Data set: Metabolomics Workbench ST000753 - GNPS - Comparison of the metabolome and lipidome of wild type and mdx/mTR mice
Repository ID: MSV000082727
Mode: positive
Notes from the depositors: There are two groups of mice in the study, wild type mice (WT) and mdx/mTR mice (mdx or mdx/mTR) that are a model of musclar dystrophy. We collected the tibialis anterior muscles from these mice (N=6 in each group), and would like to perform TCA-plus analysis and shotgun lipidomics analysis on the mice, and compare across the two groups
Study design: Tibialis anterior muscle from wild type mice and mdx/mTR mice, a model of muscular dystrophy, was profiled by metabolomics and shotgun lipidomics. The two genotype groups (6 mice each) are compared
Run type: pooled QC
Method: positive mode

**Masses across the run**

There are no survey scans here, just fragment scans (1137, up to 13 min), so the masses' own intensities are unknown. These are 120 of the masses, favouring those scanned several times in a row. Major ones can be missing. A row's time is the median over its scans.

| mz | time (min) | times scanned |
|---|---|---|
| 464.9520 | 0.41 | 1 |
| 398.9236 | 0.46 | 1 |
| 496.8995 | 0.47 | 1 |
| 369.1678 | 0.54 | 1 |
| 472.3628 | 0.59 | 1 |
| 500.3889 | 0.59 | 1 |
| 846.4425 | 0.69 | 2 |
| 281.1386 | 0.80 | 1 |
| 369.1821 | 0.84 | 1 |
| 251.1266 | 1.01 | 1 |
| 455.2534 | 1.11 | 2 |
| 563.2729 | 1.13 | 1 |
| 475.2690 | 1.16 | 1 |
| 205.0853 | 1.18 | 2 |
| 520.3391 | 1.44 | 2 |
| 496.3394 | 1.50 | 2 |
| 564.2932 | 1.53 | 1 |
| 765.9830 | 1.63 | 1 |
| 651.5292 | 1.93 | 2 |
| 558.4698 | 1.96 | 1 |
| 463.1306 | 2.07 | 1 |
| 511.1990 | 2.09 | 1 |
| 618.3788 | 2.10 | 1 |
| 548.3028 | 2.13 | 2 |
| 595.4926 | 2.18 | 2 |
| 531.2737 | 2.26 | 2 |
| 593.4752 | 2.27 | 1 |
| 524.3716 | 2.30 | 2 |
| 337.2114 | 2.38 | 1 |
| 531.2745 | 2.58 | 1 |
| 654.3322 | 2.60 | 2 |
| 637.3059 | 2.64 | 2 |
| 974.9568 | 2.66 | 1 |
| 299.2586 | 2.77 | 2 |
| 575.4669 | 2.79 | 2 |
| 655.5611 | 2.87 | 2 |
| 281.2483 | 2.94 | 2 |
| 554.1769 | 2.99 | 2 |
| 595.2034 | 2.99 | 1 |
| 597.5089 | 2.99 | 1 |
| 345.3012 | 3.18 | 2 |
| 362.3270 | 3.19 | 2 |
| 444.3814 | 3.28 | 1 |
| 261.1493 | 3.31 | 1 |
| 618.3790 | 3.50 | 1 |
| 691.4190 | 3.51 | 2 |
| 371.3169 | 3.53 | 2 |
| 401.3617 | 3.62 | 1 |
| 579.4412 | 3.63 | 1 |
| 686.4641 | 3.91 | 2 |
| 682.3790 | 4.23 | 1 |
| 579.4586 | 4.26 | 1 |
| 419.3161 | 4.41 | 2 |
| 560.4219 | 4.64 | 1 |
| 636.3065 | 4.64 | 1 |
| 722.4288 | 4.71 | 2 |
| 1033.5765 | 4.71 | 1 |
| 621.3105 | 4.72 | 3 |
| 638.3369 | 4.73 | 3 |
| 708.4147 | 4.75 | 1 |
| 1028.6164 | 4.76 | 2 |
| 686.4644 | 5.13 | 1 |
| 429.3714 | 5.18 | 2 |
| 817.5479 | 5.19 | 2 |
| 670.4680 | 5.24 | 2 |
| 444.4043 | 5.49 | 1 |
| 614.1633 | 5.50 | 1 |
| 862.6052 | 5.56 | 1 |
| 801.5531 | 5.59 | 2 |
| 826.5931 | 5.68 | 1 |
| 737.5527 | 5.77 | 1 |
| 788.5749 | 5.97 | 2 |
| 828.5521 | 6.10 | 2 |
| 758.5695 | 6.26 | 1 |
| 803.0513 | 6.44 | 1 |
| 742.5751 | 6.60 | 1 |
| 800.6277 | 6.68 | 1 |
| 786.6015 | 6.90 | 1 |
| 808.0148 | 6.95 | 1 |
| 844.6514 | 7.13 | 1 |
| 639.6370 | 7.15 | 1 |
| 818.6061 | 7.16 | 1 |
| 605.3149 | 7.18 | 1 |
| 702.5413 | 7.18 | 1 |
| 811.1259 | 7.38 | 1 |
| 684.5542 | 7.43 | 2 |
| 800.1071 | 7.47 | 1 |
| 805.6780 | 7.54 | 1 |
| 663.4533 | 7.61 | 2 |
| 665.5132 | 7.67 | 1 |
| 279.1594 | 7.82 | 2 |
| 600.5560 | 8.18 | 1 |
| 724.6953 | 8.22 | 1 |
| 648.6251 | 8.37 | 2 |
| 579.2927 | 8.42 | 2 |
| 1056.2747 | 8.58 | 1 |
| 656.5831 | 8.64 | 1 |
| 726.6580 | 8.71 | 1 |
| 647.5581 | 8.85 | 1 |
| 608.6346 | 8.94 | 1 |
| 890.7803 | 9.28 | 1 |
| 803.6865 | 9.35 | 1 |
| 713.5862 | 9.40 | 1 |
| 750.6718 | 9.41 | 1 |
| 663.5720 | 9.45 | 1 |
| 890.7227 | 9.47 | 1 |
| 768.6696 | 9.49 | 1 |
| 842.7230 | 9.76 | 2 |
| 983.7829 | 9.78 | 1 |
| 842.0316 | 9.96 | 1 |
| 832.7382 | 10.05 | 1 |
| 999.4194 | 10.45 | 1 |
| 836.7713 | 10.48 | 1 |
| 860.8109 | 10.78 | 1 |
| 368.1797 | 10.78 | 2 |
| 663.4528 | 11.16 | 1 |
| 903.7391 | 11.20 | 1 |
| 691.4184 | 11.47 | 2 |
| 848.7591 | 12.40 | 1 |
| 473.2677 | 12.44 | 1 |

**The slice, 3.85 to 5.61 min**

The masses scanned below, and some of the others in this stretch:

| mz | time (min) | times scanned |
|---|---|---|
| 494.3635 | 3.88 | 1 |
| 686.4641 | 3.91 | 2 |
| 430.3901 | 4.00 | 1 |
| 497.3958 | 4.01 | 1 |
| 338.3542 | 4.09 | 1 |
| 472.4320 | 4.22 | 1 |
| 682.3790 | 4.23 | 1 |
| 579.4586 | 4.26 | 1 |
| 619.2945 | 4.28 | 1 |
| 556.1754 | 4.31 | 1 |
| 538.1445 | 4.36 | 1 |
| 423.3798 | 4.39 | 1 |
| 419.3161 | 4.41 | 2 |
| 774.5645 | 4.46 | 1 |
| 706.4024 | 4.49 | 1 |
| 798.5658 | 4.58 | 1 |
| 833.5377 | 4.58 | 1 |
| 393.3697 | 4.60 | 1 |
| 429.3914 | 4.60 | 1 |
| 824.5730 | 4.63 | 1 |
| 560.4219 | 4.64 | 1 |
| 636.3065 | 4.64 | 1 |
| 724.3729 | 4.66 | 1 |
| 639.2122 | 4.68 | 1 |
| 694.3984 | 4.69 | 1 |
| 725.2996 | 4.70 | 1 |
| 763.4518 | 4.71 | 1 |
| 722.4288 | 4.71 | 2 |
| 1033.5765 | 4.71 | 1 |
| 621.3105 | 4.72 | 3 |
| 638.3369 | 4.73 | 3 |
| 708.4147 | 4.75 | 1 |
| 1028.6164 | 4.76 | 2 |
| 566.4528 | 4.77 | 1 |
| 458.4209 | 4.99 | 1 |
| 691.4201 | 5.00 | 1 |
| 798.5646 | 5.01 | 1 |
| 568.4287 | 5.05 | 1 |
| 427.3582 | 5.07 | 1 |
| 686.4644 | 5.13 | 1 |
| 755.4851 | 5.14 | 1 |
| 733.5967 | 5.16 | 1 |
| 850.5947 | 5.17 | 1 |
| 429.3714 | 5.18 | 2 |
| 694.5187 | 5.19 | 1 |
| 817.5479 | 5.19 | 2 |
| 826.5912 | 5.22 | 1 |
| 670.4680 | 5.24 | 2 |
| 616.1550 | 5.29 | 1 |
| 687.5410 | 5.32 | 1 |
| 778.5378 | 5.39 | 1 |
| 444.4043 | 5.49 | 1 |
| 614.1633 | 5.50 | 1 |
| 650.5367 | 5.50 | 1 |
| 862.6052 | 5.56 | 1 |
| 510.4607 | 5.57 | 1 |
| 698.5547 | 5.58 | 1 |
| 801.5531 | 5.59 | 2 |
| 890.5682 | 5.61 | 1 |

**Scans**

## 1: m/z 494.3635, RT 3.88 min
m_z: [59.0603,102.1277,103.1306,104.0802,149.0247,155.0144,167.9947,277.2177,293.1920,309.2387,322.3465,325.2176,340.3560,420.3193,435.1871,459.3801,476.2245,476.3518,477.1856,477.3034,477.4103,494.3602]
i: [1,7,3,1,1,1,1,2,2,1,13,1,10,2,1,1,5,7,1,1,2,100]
Likely the lipid LPE O-20:1 (C25H52NO6P, [M+H]+).
Peak formulas, by exact mass: 102.1277 C6H16N+ | 322.3465 C22H44N+ | 340.3560 C22H46NO+ | 476.3518 C25H51NO5P+ | 494.3602 C25H53NO6P+ (precursor)

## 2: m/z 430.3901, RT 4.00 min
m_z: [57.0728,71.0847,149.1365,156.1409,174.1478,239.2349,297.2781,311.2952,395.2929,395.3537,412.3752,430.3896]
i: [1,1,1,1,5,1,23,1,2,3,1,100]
Ion formula probably C25H52NO4+. This scan alone may not settle the call.
Peak formulas, by exact mass: 297.2781 C19H37O2+ | 395.3537 C25H47O3+ | 430.3896 C25H52NO4+ (precursor)

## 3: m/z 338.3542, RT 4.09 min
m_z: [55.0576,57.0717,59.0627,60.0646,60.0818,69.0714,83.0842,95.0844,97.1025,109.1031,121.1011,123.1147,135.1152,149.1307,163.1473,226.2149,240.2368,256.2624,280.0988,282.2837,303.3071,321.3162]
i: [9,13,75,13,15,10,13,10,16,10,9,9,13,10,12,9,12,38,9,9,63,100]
Low-mass fragments fit 121.1011 C9H13+, 60.0818 C3H10N+. Formula: undetermined. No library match.

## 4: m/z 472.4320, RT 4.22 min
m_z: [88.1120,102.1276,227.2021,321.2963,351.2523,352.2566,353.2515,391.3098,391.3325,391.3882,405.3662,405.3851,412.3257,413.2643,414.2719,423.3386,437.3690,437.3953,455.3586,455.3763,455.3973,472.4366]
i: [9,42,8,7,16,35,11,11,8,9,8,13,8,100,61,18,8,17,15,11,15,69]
Losses from the precursor: H2O + NH3 to 437.3953. Low-mass fragments fit 102.1276 C6H16N+, 88.1120 C5H14N+. Formula: undetermined. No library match.

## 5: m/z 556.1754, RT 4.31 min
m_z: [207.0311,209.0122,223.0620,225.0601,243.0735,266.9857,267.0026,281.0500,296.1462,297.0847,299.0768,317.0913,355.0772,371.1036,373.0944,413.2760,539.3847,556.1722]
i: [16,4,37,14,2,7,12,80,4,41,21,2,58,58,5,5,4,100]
Reads as siloxane background ion.

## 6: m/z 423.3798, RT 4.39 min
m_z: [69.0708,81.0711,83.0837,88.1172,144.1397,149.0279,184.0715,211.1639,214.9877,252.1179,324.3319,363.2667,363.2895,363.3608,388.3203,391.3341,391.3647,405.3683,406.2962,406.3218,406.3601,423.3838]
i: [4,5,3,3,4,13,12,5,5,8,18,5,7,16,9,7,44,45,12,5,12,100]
Losses from the precursor: H2O to 405.3683. Low-mass fragments fit 69.0708 C5H9+. Formula: undetermined. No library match.

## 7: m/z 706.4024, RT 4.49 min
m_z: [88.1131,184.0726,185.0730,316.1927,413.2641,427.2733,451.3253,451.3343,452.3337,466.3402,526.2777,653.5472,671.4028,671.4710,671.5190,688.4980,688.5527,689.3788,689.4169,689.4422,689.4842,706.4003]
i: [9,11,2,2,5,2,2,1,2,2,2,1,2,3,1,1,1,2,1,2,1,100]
Losses from the precursor: NH3 to 689.3788. Low-mass fragments fit 88.1131 C5H14N+. Formula: undetermined. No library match.

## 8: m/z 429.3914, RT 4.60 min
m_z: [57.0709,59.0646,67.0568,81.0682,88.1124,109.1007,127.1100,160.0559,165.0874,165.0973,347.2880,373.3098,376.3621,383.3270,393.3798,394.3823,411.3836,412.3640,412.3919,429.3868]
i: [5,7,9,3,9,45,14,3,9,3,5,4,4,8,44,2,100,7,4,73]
Low-mass fragments fit 109.1007 C8H13+, 88.1124 C5H14N+. Formula: undetermined. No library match.

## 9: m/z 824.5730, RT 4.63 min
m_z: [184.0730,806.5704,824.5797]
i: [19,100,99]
Ion formula probably C46H81NO9P+. The selected precursor is its M+2 isotope peak.

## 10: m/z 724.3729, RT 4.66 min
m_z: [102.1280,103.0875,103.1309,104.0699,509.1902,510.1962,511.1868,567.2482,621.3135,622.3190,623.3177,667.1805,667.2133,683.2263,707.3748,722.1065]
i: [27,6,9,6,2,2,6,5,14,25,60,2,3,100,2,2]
Low-mass fragments fit 104.0699 C4H10NO2+, 103.0875 C4H11N2O+, 102.1280 C6H16N+. Formula: undetermined. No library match.

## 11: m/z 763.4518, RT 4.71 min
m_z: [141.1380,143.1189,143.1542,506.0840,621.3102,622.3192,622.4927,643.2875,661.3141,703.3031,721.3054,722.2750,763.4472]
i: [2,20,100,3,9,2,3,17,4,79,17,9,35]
Low-mass fragments fit 143.1542 C8H19N2+, 143.1189 C7H15N2O+. Formula: undetermined. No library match.

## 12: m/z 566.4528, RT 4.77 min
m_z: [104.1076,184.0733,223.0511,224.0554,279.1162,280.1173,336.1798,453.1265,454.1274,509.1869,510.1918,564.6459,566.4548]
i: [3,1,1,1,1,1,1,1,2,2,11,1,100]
Ion formula probably C30H65NO6P+.

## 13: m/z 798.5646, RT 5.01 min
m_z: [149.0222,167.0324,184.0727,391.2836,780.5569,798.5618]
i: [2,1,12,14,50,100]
Ion C44H81NO9P+, likely [M+H]+ of C44H80NO9P; structure open.
Peak formulas, by exact mass: 184.0727 C5H15NO4P+ | 391.2836 C24H39O4+ | 780.5569 C44H79NO8P+ | 798.5618 C44H81NO9P+ (precursor)

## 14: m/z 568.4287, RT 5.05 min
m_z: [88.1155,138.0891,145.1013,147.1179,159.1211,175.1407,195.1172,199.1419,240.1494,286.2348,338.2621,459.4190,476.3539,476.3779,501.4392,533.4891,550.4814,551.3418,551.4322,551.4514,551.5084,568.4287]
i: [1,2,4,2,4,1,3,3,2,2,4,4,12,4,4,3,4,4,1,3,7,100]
Low-mass fragments fit 147.1179 C11H15+, 145.1013 C11H13+. Formula: undetermined. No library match.

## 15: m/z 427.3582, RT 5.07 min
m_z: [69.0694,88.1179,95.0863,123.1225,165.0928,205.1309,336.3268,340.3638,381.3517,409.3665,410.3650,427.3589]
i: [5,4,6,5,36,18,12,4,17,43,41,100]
Ion formula probably C29H47O2+.

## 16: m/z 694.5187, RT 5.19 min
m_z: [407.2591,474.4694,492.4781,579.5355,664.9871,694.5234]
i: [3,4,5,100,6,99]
Candidate ion formulas, none certain: C40H73NO6P+ 0.22. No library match.

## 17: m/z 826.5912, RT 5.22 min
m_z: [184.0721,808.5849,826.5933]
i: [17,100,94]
Ion formula probably C46H85NO9P+. This scan alone may not settle the call.
Peak formulas, by exact mass: 808.5849 C46H83NO8P+ | 826.5933 C46H85NO9P+ (precursor)

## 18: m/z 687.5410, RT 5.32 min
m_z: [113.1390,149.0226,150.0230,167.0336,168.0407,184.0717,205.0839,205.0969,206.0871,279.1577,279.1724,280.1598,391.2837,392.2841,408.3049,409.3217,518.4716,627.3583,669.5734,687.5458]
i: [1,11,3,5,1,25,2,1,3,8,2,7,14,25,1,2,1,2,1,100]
Ion formula probably C38H76N2O6P+.

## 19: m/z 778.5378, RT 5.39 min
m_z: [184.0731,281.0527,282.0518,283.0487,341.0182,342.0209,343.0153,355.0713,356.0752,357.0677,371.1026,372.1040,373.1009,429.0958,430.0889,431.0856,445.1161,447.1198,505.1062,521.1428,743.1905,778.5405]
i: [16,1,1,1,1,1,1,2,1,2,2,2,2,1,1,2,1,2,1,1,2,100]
Lipid: PC 36:6 (C44H76NO8P, [M+H]+).
Peak formulas, by exact mass: 184.0731 C5H15NO4P+ | 355.0713 C19H16O5P+ | 371.1026 C20H20O5P+ | 778.5405 C44H77NO8P+ (precursor)

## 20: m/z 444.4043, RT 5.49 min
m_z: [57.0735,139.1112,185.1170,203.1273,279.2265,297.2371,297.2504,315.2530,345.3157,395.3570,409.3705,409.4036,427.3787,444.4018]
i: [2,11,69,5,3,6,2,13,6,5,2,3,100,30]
Ion C26H54NO4+, likely [M+NH4]+ of C26H50O4; structure open.
Peak formulas, by exact mass: 139.1112 C9H15O+ | 185.1170 C10H17O3+ | 203.1273 C10H19O4+ | 315.2530 C18H35O4+ | 345.3157 C24H41O+ | 427.3787 C26H51O4+ | 444.4018 C26H54NO4+ (precursor)

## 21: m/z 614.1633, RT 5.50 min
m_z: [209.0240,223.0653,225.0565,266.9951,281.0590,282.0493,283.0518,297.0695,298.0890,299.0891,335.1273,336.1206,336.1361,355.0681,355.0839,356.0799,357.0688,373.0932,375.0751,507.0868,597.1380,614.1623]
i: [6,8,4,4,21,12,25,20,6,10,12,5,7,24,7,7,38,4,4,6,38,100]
Losses from the precursor: NH3 to 597.1380. Candidate ion formulas, none certain: C29H32N3O8S2+ 0.16; C28H28N3O13+ 0.12. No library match.

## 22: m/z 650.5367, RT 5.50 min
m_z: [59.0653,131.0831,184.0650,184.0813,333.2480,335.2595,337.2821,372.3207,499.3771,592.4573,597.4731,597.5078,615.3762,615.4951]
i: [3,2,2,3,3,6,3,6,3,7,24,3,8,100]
Ion formula probably C39H72NO6+.
Peak formulas, by exact mass: 335.2595 C21H35O3+ | 592.4573 C35H62NO6+ | 615.4951 C39H67O5+

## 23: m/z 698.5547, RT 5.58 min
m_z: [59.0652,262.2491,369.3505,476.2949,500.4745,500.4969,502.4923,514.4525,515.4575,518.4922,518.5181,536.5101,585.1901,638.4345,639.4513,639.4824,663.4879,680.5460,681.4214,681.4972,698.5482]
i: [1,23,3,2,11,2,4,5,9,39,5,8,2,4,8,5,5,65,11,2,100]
Losses from the precursor: H2O to 680.5460, C6H12O6 to 518.4922. Formula: undetermined. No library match.

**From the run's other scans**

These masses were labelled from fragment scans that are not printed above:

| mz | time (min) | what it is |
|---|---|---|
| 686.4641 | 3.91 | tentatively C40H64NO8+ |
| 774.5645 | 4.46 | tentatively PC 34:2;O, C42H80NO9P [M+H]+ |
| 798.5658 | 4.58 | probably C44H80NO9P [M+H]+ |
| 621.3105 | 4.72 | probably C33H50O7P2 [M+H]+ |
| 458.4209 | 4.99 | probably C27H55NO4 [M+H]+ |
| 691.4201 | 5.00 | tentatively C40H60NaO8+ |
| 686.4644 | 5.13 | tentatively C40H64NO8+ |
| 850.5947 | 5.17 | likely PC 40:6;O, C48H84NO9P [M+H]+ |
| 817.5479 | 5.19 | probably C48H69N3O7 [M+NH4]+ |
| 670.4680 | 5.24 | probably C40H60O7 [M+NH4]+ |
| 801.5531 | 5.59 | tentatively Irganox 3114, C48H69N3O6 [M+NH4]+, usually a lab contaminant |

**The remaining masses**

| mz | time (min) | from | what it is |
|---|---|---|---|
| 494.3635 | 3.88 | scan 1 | likely LPE O-20:1, C25H52NO6P [M+H]+ |
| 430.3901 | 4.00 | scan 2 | tentatively C25H52NO4+ |
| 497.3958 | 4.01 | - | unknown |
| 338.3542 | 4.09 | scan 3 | unknown |
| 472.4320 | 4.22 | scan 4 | unknown |
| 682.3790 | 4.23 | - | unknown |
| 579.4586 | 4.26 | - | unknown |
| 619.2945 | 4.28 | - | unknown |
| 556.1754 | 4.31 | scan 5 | probably a siloxane background ion |
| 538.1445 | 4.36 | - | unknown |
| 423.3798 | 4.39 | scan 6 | unknown |
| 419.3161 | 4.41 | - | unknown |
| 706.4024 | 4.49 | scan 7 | unknown |
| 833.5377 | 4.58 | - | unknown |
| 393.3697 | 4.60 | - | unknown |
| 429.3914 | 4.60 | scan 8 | unknown |
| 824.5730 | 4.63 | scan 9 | perhaps an isotope peak of C46H81NO9P+ |
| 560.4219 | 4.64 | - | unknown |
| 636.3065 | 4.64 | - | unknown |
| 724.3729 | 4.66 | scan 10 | unknown |
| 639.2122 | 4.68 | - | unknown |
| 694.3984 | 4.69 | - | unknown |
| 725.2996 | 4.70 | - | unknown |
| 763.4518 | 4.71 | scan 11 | unknown |
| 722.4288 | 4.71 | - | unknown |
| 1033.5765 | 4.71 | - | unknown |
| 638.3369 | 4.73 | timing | probably [M+NH4]+ of the molecule that gives 621.3105 (C33H50O7P2) |
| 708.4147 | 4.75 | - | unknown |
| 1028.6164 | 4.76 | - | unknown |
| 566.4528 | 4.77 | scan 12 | tentatively C30H65NO6P+ |
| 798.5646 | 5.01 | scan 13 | probably C44H80NO9P [M+H]+ |
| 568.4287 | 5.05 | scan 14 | unknown |
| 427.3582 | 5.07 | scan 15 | tentatively C29H47O2+ |
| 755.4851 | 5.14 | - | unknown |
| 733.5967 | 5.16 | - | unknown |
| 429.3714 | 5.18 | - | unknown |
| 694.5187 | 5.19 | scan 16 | unknown |
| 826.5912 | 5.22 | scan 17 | tentatively C46H85NO9P+ |
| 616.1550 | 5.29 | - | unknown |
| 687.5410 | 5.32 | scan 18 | tentatively C38H76N2O6P+ |
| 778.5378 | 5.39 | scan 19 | PC 36:6, C44H76NO8P [M+H]+ |
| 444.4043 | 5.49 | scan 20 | probably C26H50O4 [M+NH4]+ |
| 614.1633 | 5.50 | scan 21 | unknown |
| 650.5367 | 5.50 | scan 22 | tentatively C39H72NO6+ |
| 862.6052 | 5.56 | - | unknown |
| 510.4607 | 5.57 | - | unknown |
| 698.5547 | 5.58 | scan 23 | unknown |
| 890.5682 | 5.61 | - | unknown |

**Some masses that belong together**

- At 4.72 min, 2 masses probably come from one molecule, C33H50O7P2: 621.3105 [M+H]+ and 638.3369 [M+NH4]+.